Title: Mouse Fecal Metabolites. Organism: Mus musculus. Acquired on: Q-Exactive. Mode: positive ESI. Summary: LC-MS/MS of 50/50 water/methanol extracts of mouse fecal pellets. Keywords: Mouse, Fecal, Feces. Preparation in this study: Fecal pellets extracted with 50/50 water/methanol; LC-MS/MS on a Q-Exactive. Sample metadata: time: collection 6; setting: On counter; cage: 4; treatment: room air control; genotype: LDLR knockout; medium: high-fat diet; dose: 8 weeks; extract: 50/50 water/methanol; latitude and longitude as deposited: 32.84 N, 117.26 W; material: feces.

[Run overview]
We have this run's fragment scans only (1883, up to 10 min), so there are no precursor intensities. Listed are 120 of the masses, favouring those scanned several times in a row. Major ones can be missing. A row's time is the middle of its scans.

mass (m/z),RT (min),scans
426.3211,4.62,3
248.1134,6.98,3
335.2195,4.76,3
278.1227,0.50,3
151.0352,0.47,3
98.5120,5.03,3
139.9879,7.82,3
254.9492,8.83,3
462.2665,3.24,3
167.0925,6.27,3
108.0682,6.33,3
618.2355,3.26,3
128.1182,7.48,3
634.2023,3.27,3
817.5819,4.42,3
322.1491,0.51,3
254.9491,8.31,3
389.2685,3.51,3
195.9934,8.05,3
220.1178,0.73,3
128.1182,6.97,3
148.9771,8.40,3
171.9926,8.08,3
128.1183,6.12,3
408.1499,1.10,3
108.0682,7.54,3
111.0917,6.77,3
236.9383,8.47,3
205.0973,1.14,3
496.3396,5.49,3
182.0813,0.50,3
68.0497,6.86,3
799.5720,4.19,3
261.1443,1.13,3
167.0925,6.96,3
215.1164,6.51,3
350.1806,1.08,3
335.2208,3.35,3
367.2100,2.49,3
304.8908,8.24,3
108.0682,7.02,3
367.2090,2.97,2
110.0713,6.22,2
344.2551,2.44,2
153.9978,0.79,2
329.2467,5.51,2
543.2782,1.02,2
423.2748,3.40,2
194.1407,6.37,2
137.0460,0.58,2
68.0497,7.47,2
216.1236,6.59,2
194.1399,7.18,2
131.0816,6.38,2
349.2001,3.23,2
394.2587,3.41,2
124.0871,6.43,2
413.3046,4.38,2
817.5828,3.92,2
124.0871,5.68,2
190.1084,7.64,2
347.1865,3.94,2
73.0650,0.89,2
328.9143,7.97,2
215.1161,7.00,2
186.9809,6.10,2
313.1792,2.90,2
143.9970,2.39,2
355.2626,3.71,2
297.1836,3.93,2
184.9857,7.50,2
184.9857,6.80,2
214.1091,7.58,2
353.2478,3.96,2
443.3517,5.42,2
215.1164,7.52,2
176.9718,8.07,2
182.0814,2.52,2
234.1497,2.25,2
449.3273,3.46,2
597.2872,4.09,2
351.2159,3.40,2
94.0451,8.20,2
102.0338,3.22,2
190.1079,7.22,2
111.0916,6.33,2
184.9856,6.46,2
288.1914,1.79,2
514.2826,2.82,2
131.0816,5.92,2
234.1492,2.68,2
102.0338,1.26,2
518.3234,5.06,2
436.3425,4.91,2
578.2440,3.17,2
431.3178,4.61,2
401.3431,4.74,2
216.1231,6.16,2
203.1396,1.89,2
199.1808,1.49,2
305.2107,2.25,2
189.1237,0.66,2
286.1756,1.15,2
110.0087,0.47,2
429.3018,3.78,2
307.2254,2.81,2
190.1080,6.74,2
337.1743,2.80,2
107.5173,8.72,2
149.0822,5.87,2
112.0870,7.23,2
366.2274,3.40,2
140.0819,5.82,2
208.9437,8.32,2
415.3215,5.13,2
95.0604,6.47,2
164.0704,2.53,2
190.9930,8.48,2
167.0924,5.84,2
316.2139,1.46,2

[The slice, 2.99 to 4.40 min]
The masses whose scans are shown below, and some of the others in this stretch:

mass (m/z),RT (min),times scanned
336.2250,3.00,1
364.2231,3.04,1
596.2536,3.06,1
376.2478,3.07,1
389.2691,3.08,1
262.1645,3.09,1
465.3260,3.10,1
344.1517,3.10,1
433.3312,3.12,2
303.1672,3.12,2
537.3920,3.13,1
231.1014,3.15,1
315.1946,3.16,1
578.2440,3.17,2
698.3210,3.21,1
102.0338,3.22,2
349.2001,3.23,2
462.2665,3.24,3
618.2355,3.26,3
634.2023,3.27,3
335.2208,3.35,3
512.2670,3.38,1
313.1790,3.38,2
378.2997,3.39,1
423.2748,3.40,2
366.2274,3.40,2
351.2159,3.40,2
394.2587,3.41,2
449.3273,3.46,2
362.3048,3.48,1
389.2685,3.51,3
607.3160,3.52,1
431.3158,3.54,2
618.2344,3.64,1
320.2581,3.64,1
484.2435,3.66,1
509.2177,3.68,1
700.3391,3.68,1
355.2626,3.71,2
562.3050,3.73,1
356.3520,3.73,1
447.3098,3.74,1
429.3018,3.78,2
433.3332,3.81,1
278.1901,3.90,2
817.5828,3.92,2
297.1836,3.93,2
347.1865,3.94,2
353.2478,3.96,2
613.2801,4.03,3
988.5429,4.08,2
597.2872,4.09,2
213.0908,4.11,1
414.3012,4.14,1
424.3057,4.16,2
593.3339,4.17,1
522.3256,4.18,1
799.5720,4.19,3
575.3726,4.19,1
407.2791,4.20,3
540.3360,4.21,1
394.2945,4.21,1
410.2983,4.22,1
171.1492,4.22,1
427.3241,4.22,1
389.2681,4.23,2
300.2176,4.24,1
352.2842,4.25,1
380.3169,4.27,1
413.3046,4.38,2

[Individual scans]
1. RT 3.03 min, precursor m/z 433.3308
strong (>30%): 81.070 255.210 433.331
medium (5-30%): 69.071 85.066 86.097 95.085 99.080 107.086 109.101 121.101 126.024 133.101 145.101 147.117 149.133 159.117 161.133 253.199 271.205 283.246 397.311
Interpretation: Neutral losses: 2 H2O to 397.311. By mass alone: 161.133 C12H17+, 159.117 C12H15+, 149.133 C11H17+, 147.117 C11H15+, 145.101 C11H13+, 133.101 C10H13+, 121.101 C9H13+, 109.101 C8H13+, 107.086 C8H11+, 95.085 C7H11+, 86.097 C5H12N+, 85.066 C5H9O+, 81.070 C6H9+, 69.071 C5H9+.

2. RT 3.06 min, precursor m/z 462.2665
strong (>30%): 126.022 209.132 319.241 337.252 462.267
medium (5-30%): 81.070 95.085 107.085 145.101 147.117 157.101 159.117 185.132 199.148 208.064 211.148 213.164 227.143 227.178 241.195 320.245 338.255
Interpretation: Best ion formula, uncertain: C26H40NO4S+.
Peak assignments: m/z 81.070 C6H9+; m/z 95.085 C7H11+; m/z 107.085 C8H11+; m/z 126.022 C2H8NO3S+; m/z 145.101 C11H13+; m/z 147.117 C11H15+; m/z 157.101 C12H13+; m/z 159.117 C12H15+; m/z 185.132 C14H17+; m/z 199.148 C15H19+; m/z 208.064 C7H14NO4S+; m/z 209.132 C16H17+; m/z 211.148 C16H19+; m/z 213.164 C16H21+; m/z 227.143 C16H19O+; m/z 227.178 C17H23+; m/z 241.195 C18H25+; m/z 319.241 C24H31+; m/z 337.252 C24H33O+; m/z 462.267 C26H40NO4S+ precursor

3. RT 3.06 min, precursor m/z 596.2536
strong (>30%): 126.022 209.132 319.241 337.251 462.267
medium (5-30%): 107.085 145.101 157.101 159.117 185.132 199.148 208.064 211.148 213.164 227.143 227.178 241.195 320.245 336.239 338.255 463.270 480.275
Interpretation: Tentatively 3-Sulfocholyltaurine, CC(CCC(=O)NCCS(=O)(=O)O)C1CCC2C3C(O)CC4CC(OS(=O)(=O)O)CCC4(C)C3CC(O)C12C or a related isomer (C26H45NO10S2, [M+H]+). Class: Steroids and steroid derivatives.
Peak assignments: m/z 107.085 C8H11+; m/z 126.022 C2H8NO3S+; m/z 145.101 C11H13+; m/z 157.101 C12H13+; m/z 159.117 C12H15+; m/z 185.132 C14H17+; m/z 199.148 C15H19+; m/z 208.064 C7H14NO4S+; m/z 209.132 C16H17+; m/z 211.148 C16H19+; m/z 213.164 C16H21+; m/z 227.143 C16H19O+; m/z 227.178 C17H23+; m/z 241.195 C18H25+; m/z 319.241 C24H31+; m/z 337.251 C24H33O+
Structure candidates for C26H45NO10S2 [M+H]+, most likely first: 3-Sulfocholyltaurine, CC(CCC(=O)NCCS(=O)(=O)O)C1CCC2C3C(O)CC4CC(OS(=O)(=O)O)CCC4(C)C3CC(O)C12C (0.40); CC(CCC(=O)NCCS(=O)(=O)O)C1CCC2C3C(OS(=O)(=O)O)CC4CC(O)CCC4(C)C3CC(O)C12C (0.13); CC(CCC(=O)NCCS(=O)(=O)O)C1CCC2C3C(OS(=O)(=O)O)C(O)C4CC(O)CCC4(C)C3CCC12C (0.06); something else (0.41)

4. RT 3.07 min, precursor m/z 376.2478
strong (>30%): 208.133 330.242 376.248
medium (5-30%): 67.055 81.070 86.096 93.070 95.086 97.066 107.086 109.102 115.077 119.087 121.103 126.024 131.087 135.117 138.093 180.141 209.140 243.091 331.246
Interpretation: Ion C22H34NO4+, likely [M+H]+ of C22H33NO4; structure open.
Peak assignments: m/z 67.055 C5H7+; m/z 81.070 C6H9+; m/z 86.096 C5H12N+; m/z 93.070 C7H9+; m/z 95.086 C7H11+; m/z 97.066 C6H9O+; m/z 107.086 C8H11+; m/z 109.102 C8H13+; m/z 135.117 C10H15+; m/z 208.133 C12H18NO2+; m/z 330.242 C21H32NO2+; m/z 376.248 C22H34NO4+ precursor
Structure candidates for C22H33NO4 [M+H]+, most likely first: CC1(C(=O)O)CCCC2(C)C1CCC1(C)C3=C(CCC12)CN(CCO)C3=O (in silico) (0.12); CC1(C(=O)O)CCCC2(C)C1CCC1(C)C3=C(CCC12)C(=O)N(CCO)C3 (in silico) (0.03); something else (0.85)

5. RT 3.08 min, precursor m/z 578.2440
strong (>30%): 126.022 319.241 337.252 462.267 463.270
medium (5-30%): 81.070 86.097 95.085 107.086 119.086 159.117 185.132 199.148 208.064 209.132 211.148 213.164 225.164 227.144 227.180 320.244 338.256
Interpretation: Tentatively 3-Sulfocholyltaurine, CC(CCC(=O)NCCS(=O)(=O)O)C1CCC2C3C(O)CC4CC(OS(=O)(=O)O)CCC4(C)C3CC(O)C12C or a related isomer (C26H45NO10S2, [M+H-H2O]+). Class: Steroids and steroid derivatives.
Peak assignments: m/z 81.070 C6H9+; m/z 86.097 C5H12N+; m/z 95.085 C7H11+; m/z 107.086 C8H11+; m/z 119.086 C9H11+; m/z 126.022 C2H8NO3S+; m/z 159.117 C12H15+; m/z 185.132 C14H17+; m/z 199.148 C15H19+; m/z 208.064 C7H14NO4S+; m/z 209.132 C16H17+; m/z 211.148 C16H19+; m/z 213.164 C16H21+; m/z 225.164 C17H21+; m/z 227.144 C16H19O+; m/z 227.180 C17H23+; m/z 319.241 C24H31+; m/z 337.252 C24H33O+
Structure candidates, most likely first: 3-Sulfocholyltaurine, CC(CCC(=O)NCCS(=O)(=O)O)C1CCC2C3C(O)CC4CC(OS(=O)(=O)O)CCC4(C)C3CC(O)C12C as [M+H-H2O]+ (0.20); CC(CCC(=O)NCCS(=O)(=O)O)C1CCC2C3C(OS(=O)(=O)O)CC4CC(O)CCC4(C)C3CC(O)C12C as [M+H-H2O]+ (0.07); CC(CCC(=O)NCCS(=O)(=O)O)C1CCC2C3C(O)C=C4CC(OS(=O)(=O)O)CCC4(C)C3CCC12C as [M+H]+ (0.06); something else (0.67)

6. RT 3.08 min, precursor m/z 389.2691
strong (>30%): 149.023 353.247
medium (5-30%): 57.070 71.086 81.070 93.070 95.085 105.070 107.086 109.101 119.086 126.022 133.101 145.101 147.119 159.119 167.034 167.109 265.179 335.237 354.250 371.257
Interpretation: Ion C24H37O4+, likely [M+H]+ of C24H36O4; structure open.
Peak assignments: m/z 57.070 C4H9+; m/z 71.086 C5H11+; m/z 81.070 C6H9+; m/z 93.070 C7H9+; m/z 95.085 C7H11+; m/z 105.070 C8H9+; m/z 107.086 C8H11+; m/z 109.101 C8H13+; m/z 119.086 C9H11+; m/z 133.101 C10H13+; m/z 145.101 C11H13+; m/z 149.023 C8H5O3+; m/z 167.034 C8H7O4+; m/z 265.179 C16H25O3+; m/z 335.237 C24H31O+; m/z 353.247 C24H33O2+; m/z 371.257 C24H35O3+

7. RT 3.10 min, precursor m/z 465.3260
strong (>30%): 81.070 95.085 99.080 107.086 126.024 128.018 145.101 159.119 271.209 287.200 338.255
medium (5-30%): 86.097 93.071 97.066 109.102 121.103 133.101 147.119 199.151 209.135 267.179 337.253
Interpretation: By mass alone: 145.101 C11H13+, 133.101 C10H13+, 109.102 C8H13+, 107.086 C8H11+, 97.066 C6H9O+, 95.085 C7H11+, 93.071 C7H9+, 86.097 C5H12N+, 81.070 C6H9+.

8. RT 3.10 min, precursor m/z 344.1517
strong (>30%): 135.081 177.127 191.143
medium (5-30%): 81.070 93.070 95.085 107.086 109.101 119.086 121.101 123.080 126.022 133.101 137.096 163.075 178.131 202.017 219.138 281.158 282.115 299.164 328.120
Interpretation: Ion C16H26NO5S+, likely [M+H]+ of C16H25NO5S; structure open.
Peak assignments: m/z 81.070 C6H9+; m/z 93.070 C7H9+; m/z 95.085 C7H11+; m/z 107.086 C8H11+; m/z 109.101 C8H13+; m/z 119.086 C9H11+; m/z 121.101 C9H13+; m/z 123.080 C8H11O+; m/z 126.022 C2H8NO3S+; m/z 133.101 C10H13+; m/z 135.081 C9H11O+; m/z 137.096 C9H13O+; m/z 163.075 C10H11O2+; m/z 177.127 C12H17O+; m/z 191.143 C13H19O+; m/z 202.017 C7H8NO4S+; m/z 219.138 C14H19O2+; m/z 282.115 C14H20NO3S+; m/z 328.120 C15H22NO5S+

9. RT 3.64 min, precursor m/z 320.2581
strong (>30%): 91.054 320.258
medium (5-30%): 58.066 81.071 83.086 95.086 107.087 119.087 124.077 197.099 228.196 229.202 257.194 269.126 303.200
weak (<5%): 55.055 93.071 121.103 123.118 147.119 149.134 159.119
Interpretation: Ion C20H34NO2+, likely [M]+ of C20H34NO2; structure open.
Peak assignments: m/z 55.055 C4H7+; m/z 58.066 C3H8N+; m/z 81.071 C6H9+; m/z 83.086 C6H11+; m/z 91.054 C7H7+; m/z 93.071 C7H9+; m/z 95.086 C7H11+; m/z 107.087 C8H11+; m/z 228.196 C13H26NO2+; m/z 320.258 C20H34NO2+ precursor
Structure candidates for C20H34NO2 [M]+, most likely first: C[N+](C)(CCCCCCCCCCC(=O)O)Cc1ccccc1 (in silico) (0.17); something else (0.83)

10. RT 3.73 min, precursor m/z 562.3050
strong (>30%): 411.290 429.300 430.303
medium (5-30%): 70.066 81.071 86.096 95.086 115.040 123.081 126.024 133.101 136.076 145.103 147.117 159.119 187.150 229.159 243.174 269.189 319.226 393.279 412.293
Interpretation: Ion C27H48NO9S+, likely [M+NH4]+ of C27H44O9S; structure open. Class: Steroids and steroid derivatives.
Peak assignments: m/z 81.071 C6H9+; m/z 95.086 C7H11+; m/z 115.040 C5H7O3+; m/z 123.081 C8H11O+; m/z 133.101 C10H13+; m/z 145.103 C8H17S+; m/z 147.117 C11H15+; m/z 187.150 C11H23S+; m/z 229.159 C16H21O+; m/z 243.174 C17H23O+; m/z 269.189 C19H25O+; m/z 319.226 C20H31O3+; m/z 411.290 C24H43O3S+; m/z 429.300 C24H45O4S+

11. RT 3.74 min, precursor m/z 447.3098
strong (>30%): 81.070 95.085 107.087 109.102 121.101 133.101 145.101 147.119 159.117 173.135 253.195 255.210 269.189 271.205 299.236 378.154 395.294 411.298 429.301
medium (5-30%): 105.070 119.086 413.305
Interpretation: Best ion formula, uncertain: C27H43O5+.
Peak assignments: m/z 81.070 C6H9+; m/z 95.085 C7H11+; m/z 105.070 C8H9+; m/z 107.087 C8H11+; m/z 109.102 C8H13+; m/z 119.086 C9H11+; m/z 121.101 C9H13+; m/z 133.101 C10H13+; m/z 145.101 C11H13+; m/z 159.117 C12H15+; m/z 253.195 C19H25+; m/z 255.210 C19H27+; m/z 269.189 C19H25O+; m/z 271.205 C19H27O+; m/z 299.236 C21H31O+; m/z 429.301 C27H41O4+

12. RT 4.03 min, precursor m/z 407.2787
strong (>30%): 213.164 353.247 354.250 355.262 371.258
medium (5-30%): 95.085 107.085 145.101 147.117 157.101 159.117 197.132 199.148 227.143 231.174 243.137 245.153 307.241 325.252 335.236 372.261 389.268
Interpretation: Level 3: C24H38O5 | [M+H]+ | 3-alpha-7-beta-12-keto or isomer | CC(CCC(=O)O)C1CCC2C3C(O)CC4CC(O)CCC4(C)C3CC(=O)C12C. Class: Lipids and lipid-like molecules / Steroids and steroid derivatives.
Peak assignments: m/z 107.085 C8H11+; m/z 145.101 C11H13+; m/z 147.117 C11H15+; m/z 157.101 C12H13+; m/z 159.117 C12H15+; m/z 197.132 C15H17+; m/z 199.148 C15H19+; m/z 213.164 C16H21+; m/z 231.174 C16H23O+; m/z 245.153 C16H21O2+; m/z 307.241 C23H31+; m/z 325.252 C23H33O+; m/z 335.236 C24H31O+; m/z 353.247 C24H33O2+; m/z 371.258 C24H35O3+; m/z 389.268 C24H37O4+

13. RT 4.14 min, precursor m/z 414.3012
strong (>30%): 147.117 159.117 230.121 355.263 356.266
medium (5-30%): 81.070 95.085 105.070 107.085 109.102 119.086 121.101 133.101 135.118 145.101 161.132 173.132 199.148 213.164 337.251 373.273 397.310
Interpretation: Tentatively Glycoursodeoxycholic acid, CC(CCC(=O)NCC(=O)O)C1CCC2C3C(O)CC4CC(O)CCC4(C)C3CCC12C or a related isomer (C26H43NO5, [M+H-2H2O]+). Class: Steroids and steroid derivatives.
Peak assignments: m/z 81.070 C6H9+; m/z 95.085 C7H11+; m/z 105.070 C8H9+; m/z 107.085 C8H11+; m/z 109.102 C8H13+; m/z 119.086 C9H11+; m/z 121.101 C9H13+; m/z 133.101 C10H13+; m/z 145.101 C11H13+; m/z 147.117 C11H15+; m/z 159.117 C12H15+; m/z 161.132 C12H17+; m/z 173.132 C13H17+; m/z 199.148 C15H19+; m/z 213.164 C16H21+; m/z 337.251 C24H33O+; m/z 355.263 C24H35O2+; m/z 373.273 C24H37O3+
Structure candidates, most likely first: Glycoursodeoxycholic acid, CC(CCC(=O)NCC(=O)O)C1CCC2C3C(O)CC4CC(O)CCC4(C)C3CCC12C as [M+H-2H2O]+ (0.20); Glycohyodeoxycholic acid, CC(CCC(=O)NCC(=O)O)C1CCC2C3CC(O)C4CC(O)CCC4(C)C3CCC12C as [M+H-2H2O]+ (0.08); CC(CCC(=O)O)C1CCC2C3C(O)CC4CC(OC(=O)CN)CCC4(C)C3CCC12C as [M+H-2H2O]+ (0.07); CC(CCC(=O)NCC(=O)O)C1CCC2C3CC=C4CC(O)CCC4(C)C3CCC12C as [M+H-H2O]+ (0.04); something else (0.61)

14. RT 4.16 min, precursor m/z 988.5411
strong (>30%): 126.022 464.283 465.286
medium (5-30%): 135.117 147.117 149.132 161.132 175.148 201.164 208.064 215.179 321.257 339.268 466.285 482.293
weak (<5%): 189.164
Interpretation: By mass alone: 161.132 C12H17+, 149.132 C11H17+, 147.117 C11H15+, 135.117 C10H15+.

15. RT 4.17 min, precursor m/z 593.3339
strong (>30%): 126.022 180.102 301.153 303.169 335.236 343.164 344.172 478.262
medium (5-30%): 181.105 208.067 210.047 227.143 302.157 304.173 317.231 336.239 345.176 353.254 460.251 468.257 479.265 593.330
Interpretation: Tentatively Urobilinogen, CCC1=C(C)C(Cc2[nH]c(Cc3[nH]c(CC4NC(=O)C(C)=C4CC)c(C)c3CCC(=O)O)c(CCC(=O)O)c2C)NC1=O (C33H44N4O6, [M+H]+). Class: Tetrapyrroles and derivatives. A better scan would help confirm this.
Peak assignments: m/z 180.102 C10H14NO2+; m/z 227.143 C16H19O+; m/z 301.153 C17H21N2O3+; m/z 303.169 C17H23N2O3+; m/z 335.236 C24H31O+; m/z 343.164 C19H23N2O4+; m/z 353.254 C18H33N4O3+; m/z 468.257 C31H34NO3+; m/z 593.330 C33H45N4O6+ precursor
Structure candidates for C33H44N4O6 [M+H]+, most likely first: Urobilinogen, CCC1=C(C)C(Cc2[nH]c(Cc3[nH]c(CC4NC(=O)C(C)=C4CC)c(C)c3CCC(=O)O)c(CCC(=O)O)c2C)NC1=O (0.53); CCC=C(C)C(Cc1[nH]c(C=C2N=C(CC3NC(=O)C(C)=C3CC)C(C)=C2CCC(=O)O)c(CCC(=O)O)c1C)NC=O (0.04); something else (0.43)

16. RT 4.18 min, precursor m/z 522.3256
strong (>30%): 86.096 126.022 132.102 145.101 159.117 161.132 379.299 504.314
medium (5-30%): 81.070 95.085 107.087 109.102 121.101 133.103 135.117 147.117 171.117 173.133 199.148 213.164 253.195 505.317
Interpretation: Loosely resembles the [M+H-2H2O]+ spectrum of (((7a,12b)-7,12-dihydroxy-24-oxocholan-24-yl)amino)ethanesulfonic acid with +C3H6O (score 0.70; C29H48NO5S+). Formula candidates: C29H48NO5S+ 0.80. Assuming C29H48NO5S+: fragment formulas: 504.314 C29H46NO4S+, 379.299 C27H39O+, 253.195 C19H25+, 213.164 C16H21+, 199.148 C15H19+, 173.133 C13H17+, 171.117 C13H15+, 161.132 C12H17+, 159.117 C12H15+, 147.117 C11H15+, 145.101 C11H13+, 135.117 C10H15+, 132.102 C6H14NO2+, 126.022 C2H8NO3S+, 121.101 C9H13+, 109.102 C8H13+, 107.087 C8H11+, 95.085 C7H11+, 86.096 C5H12N+, 81.070 C6H9+. Neutral losses: H2O to 504.314.

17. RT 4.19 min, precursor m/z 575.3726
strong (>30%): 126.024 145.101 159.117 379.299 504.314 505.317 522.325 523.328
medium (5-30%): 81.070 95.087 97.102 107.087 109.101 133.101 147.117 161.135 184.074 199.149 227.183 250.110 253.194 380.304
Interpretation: Tentatively CC(CCCC(C)C1CCC2C3C(O)CC4CC(O)CCC4(C)C3CC(O)C12C)C(=O)NCCS(=O)(=O)O or a related isomer (C29H51NO7S, [M+NH4]+). Class: Steroids and steroid derivatives.
Peak assignments: m/z 81.070 C6H9+; m/z 95.087 C7H11+; m/z 97.102 C7H13+; m/z 107.087 C8H11+; m/z 109.101 C8H13+; m/z 133.101 C10H13+; m/z 145.101 C11H13+; m/z 147.117 C11H15+; m/z 159.117 C12H15+; m/z 161.135 C9H21S+; m/z 199.149 C15H19+; m/z 227.183 C14H27S+; m/z 250.110 C10H20NO4S+; m/z 253.194 C19H25+; m/z 504.314 C29H46NO4S+; m/z 522.325 C29H48NO5S+
Structure candidates for C29H51NO7S [M+NH4]+, most likely first: CC(CCCC(C)C1CCC2C3C(O)CC4CC(O)CCC4(C)C3CC(O)C12C)C(=O)NCCS(=O)(=O)O (0.27); CC(CCCC(C)C1CCC2C3C(O)CC4CC(O)CC(O)C4(C)C3CCC12C)C(=O)NCCS(=O)(=O)O (0.03); something else (0.70)

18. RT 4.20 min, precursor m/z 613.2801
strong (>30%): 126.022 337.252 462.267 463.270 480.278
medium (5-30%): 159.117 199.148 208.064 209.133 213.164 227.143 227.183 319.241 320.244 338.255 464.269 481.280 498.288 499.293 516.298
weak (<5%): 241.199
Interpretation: Tentatively 3-Sulfocholyltaurine, CC(CCC(=O)NCCS(=O)(=O)O)C1CCC2C3C(O)CC4CC(OS(=O)(=O)O)CCC4(C)C3CC(O)C12C or a related isomer (C26H45NO10S2, [M+NH4]+). Class: Steroids and steroid derivatives.
Peak assignments: m/z 126.022 C2H8NO3S+; m/z 159.117 C12H15+; m/z 199.148 C15H19+; m/z 208.064 C7H14NO4S+; m/z 213.164 C16H21+; m/z 227.143 C16H19O+; m/z 227.183 C14H27S+; m/z 241.199 C15H29S+; m/z 498.288 C23H48NO6S2+; m/z 516.298 C26H46NO7S+
Structure candidates for C26H45NO10S2 [M+NH4]+, most likely first: 3-Sulfocholyltaurine, CC(CCC(=O)NCCS(=O)(=O)O)C1CCC2C3C(O)CC4CC(OS(=O)(=O)O)CCC4(C)C3CC(O)C12C (0.28); CC(CCC(=O)NCCS(=O)(=O)O)C1CCC2C3C(OS(=O)(=O)O)CC4CC(O)CCC4(C)C3CC(O)C12C (0.14); CC(CCC(=O)NCCS(=O)(=O)O)C1CCC2C3C(O)CC4CC(O)CCC4(C)C3CC(OS(=O)(=O)O)C12C (in silico) (0.03); something else (0.55)

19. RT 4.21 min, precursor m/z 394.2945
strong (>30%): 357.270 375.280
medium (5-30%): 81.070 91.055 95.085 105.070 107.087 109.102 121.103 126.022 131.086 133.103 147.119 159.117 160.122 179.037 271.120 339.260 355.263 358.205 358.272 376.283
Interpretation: By mass alone: 159.117 C12H15+, 131.086 C10H11+, 109.102 C8H13+, 107.087 C8H11+, 105.070 C8H9+, 95.085 C7H11+, 91.055 C7H7+, 81.070 C6H9+.

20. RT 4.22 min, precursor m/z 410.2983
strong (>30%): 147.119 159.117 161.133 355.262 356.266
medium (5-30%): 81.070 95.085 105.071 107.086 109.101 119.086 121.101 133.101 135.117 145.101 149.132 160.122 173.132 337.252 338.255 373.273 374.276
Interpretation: [M+H]+ of C24H40O5; probably Muricholic acid, CC(CCC(=O)O)C1CCC2C3C(O)C(O)C4CC(O)CCC4(C)C3CCC12C or a near isomer. Class: Steroids and steroid derivatives. The selected precursor is its M+1 isotope peak.

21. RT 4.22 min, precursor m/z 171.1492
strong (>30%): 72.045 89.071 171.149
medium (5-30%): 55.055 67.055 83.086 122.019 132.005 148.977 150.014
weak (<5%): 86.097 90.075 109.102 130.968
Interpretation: Tentatively 3-Cyclohexyl-1,1-dimethylurea, CN(C)C(=O)NC1CCCCC1 (C9H18N2O, [M+H]+). Class: Organic carbonic acids and derivatives.
Peak assignments: m/z 55.055 C4H7+; m/z 67.055 C5H7+; m/z 72.045 C3H6NO+; m/z 83.086 C6H11+; m/z 86.097 C5H12N+; m/z 89.071 C3H9N2O+; m/z 109.102 C8H13+; m/z 171.149 C9H19N2O+ precursor
Structure candidates for C9H18N2O [M+H]+, most likely first: 3-Cyclohexyl-1,1-dimethylurea, CN(C)C(=O)NC1CCCCC1 (0.62); something else (0.38)

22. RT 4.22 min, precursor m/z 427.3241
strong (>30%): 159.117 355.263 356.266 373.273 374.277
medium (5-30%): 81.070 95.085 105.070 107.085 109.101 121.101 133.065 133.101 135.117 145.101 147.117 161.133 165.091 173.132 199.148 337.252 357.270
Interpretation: [M+NH4]+ of C24H40O5; probably cholic acid, CC(CCC(=O)O)C1CCC2C3C(O)CC4CC(O)CCC4(C)C3CC(O)C12C or a near isomer. Class: Steroids and steroid derivatives. The selected precursor is its M+1 isotope peak.

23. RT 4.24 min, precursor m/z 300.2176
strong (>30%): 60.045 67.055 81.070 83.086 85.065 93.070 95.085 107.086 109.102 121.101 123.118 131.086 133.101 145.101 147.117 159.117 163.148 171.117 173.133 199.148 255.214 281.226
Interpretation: The ion is C16H30NO4+. A better scan would help confirm this.
Peak assignments: m/z 67.055 C5H7+; m/z 81.070 C6H9+; m/z 83.086 C6H11+; m/z 85.065 C5H9O+; m/z 93.070 C7H9+; m/z 95.085 C7H11+; m/z 107.086 C8H11+; m/z 109.102 C8H13+; m/z 121.101 C9H13+; m/z 131.086 C10H11+; m/z 133.101 C10H13+; m/z 145.101 C11H13+; m/z 147.117 C11H15+; m/z 159.117 C12H15+; m/z 163.148 C12H19+; m/z 171.117 C13H15+; m/z 173.133 C13H17+; m/z 199.148 C15H19+

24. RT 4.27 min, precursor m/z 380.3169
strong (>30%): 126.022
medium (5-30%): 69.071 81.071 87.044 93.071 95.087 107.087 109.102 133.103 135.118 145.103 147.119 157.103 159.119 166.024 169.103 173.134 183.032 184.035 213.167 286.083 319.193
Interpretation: By mass alone: 166.024 C6H4N3O3+, 109.102 C8H13+, 107.087 C8H11+, 95.087 C7H11+, 93.071 C7H9+, 87.044 C4H7O2+, 81.071 C6H9+, 69.071 C5H9+.

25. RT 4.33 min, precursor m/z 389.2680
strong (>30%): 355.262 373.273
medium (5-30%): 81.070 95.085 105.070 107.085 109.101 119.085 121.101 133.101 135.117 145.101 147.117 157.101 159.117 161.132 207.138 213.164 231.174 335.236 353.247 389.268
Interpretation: This mass peaks at the same time as that of scan 12, and the two masses fit one molecule, C24H38O5, as [M+H]+ there and [M+H-H2O]+ here. That would make the ion C24H37O4+.
Peak assignments: m/z 81.070 C6H9+; m/z 95.085 C7H11+; m/z 105.070 C8H9+; m/z 107.085 C8H11+; m/z 109.101 C8H13+; m/z 119.085 C9H11+; m/z 121.101 C9H13+; m/z 133.101 C10H13+; m/z 135.117 C10H15+; m/z 145.101 C11H13+; m/z 147.117 C11H15+; m/z 157.101 C12H13+; m/z 159.117 C12H15+; m/z 161.132 C12H17+; m/z 207.138 C13H19O2+; m/z 213.164 C16H21+; m/z 231.174 C16H23O+; m/z 335.236 C24H31O+; m/z 353.247 C24H33O2+; m/z 389.268 C24H37O4+ precursor

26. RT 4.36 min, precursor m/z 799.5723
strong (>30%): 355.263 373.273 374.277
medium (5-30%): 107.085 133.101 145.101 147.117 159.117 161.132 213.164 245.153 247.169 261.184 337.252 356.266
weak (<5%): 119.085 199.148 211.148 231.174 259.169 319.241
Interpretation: Best ion formula, uncertain: C48H79O9+. This ion alone may not settle the call.
Peak assignments: m/z 107.085 C8H11+; m/z 119.085 C9H11+; m/z 133.101 C10H13+; m/z 145.101 C11H13+; m/z 147.117 C11H15+; m/z 159.117 C12H15+; m/z 161.132 C12H17+; m/z 199.148 C15H19+; m/z 211.148 C16H19+; m/z 213.164 C16H21+; m/z 231.174 C16H23O+; m/z 245.153 C16H21O2+; m/z 247.169 C16H23O2+; m/z 259.169 C17H23O2+; m/z 261.184 C17H25O2+; m/z 319.241 C24H31+; m/z 337.252 C24H33O+; m/z 355.263 C24H35O2+; m/z 373.273 C24H37O3+

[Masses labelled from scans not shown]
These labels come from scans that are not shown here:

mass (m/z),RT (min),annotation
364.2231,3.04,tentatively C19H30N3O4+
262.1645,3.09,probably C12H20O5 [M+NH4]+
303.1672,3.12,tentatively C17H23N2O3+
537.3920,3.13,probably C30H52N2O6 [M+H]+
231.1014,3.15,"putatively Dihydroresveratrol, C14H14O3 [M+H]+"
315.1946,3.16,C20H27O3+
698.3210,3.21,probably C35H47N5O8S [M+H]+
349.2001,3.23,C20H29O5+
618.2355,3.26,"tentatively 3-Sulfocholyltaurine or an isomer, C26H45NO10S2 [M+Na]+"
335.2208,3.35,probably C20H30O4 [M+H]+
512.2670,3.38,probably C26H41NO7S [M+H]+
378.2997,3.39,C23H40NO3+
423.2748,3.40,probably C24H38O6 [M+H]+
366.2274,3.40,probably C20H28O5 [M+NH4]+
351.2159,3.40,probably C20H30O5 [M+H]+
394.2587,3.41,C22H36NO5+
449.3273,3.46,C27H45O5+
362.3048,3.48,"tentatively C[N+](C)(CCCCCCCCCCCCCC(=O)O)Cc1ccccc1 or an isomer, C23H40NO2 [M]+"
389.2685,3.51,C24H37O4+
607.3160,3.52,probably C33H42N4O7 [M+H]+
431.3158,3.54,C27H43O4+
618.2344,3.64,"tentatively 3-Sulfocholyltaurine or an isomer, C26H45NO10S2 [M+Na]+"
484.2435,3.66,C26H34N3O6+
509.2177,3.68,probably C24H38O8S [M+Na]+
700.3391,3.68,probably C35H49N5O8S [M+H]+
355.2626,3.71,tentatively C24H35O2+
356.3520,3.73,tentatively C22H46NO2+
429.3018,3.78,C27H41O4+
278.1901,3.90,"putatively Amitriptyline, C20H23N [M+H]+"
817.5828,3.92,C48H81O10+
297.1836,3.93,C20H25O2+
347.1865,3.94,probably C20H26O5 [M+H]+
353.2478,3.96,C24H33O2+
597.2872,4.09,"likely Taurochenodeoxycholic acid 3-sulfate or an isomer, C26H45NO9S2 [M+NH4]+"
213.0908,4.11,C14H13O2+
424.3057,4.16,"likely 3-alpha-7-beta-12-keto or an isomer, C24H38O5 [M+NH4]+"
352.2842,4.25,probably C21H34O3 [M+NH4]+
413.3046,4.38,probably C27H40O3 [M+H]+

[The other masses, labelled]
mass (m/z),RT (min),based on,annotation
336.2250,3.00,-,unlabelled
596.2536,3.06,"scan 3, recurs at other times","tentatively 3-Sulfocholyltaurine or an isomer, C26H45NO10S2 [M+H]+ (perhaps background, or a peak's tail)"
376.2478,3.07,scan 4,probably C22H33NO4 [M+H]+
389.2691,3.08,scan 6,probably C24H36O4 [M+H]+
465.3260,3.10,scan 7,unlabelled
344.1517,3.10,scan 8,probably C16H25NO5S [M+H]+
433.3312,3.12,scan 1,unlabelled
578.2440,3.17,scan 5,"tentatively 3-Sulfocholyltaurine or an isomer, C26H45NO10S2 [M+H-H2O]+"
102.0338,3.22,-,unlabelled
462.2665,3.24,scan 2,tentatively C26H40NO4S+
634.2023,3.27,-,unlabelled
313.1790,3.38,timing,probably [M+H-2H2O]+ of the molecule that gives 366.2274 (C20H28O5)
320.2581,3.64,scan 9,probably C20H34NO2 [M]+
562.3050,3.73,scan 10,probably C27H44O9S [M+NH4]+
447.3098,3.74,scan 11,tentatively C27H43O5+
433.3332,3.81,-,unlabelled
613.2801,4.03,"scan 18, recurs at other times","tentatively 3-Sulfocholyltaurine or an isomer, C26H45NO10S2 [M+NH4]+ (perhaps background, or a peak's tail)"
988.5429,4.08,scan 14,unlabelled
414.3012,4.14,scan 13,"tentatively Glycoursodeoxycholic acid or an isomer, C26H43NO5 [M+H-2H2O]+"
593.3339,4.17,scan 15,"tentatively Urobilinogen, C33H44N4O6 [M+H]+"
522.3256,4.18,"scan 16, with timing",probably [M+H-2H2O]+ of the molecule that gives 575.3726 (C29H51NO7S)
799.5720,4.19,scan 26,tentatively C48H79O9+
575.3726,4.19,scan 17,"tentatively CC(CCCC(C)C1CCC2C3C(O)CC4CC(O)CCC4(C)C3CC(O)C12C)C(=O)NCCS(=O)(=O)O or an isomer, C29H51NO7S [M+NH4]+"
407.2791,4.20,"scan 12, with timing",probably [M+H]+ of the molecule that gives 424.3057 (likely 3-alpha-7-beta-12-keto or an isomer)
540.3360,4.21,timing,probably [M+H-H2O]+ of the molecule that gives 575.3726 (C29H51NO7S)
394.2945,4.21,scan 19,unlabelled
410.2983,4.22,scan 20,perhaps an isotope peak of C24H41O5+
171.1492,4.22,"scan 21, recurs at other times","tentatively 3-Cyclohexyl-1,1-dimethylurea, C9H18N2O [M+H]+ (perhaps background, or a peak's tail)"
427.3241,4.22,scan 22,perhaps an isotope peak of C24H44NO5+
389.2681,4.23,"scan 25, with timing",probably [M+H-H2O]+ of the molecule that gives 424.3057 (likely 3-alpha-7-beta-12-keto or an isomer)
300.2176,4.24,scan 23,probably C16H30NO4+
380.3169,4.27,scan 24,unlabelled

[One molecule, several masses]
- At 3.40 min, 2 masses probably come from one molecule, C20H28O5: 366.2274 [M+NH4]+ and 313.1790 [M+H-2H2O]+.
- At 4.16 min, 3 masses probably come from one molecule, likely 3-alpha-7-beta-12-keto or an isomer (C24H38O5): 424.3057 [M+NH4]+, 407.2791 [M+H]+ and 389.2681 [M+H-H2O]+.
- At 4.19 min, 3 masses probably come from one molecule, tentatively CC(CCCC(C)C1CCC2C3C(O)CC4CC(O)CCC4(C)C3CC(O)C12C)C(=O)NCCS(=O)(=O)O or an isomer (C29H51NO7S): 575.3726 [M+NH4]+, 540.3360 [M+H-H2O]+ and 522.3256 [M+H-2H2O]+.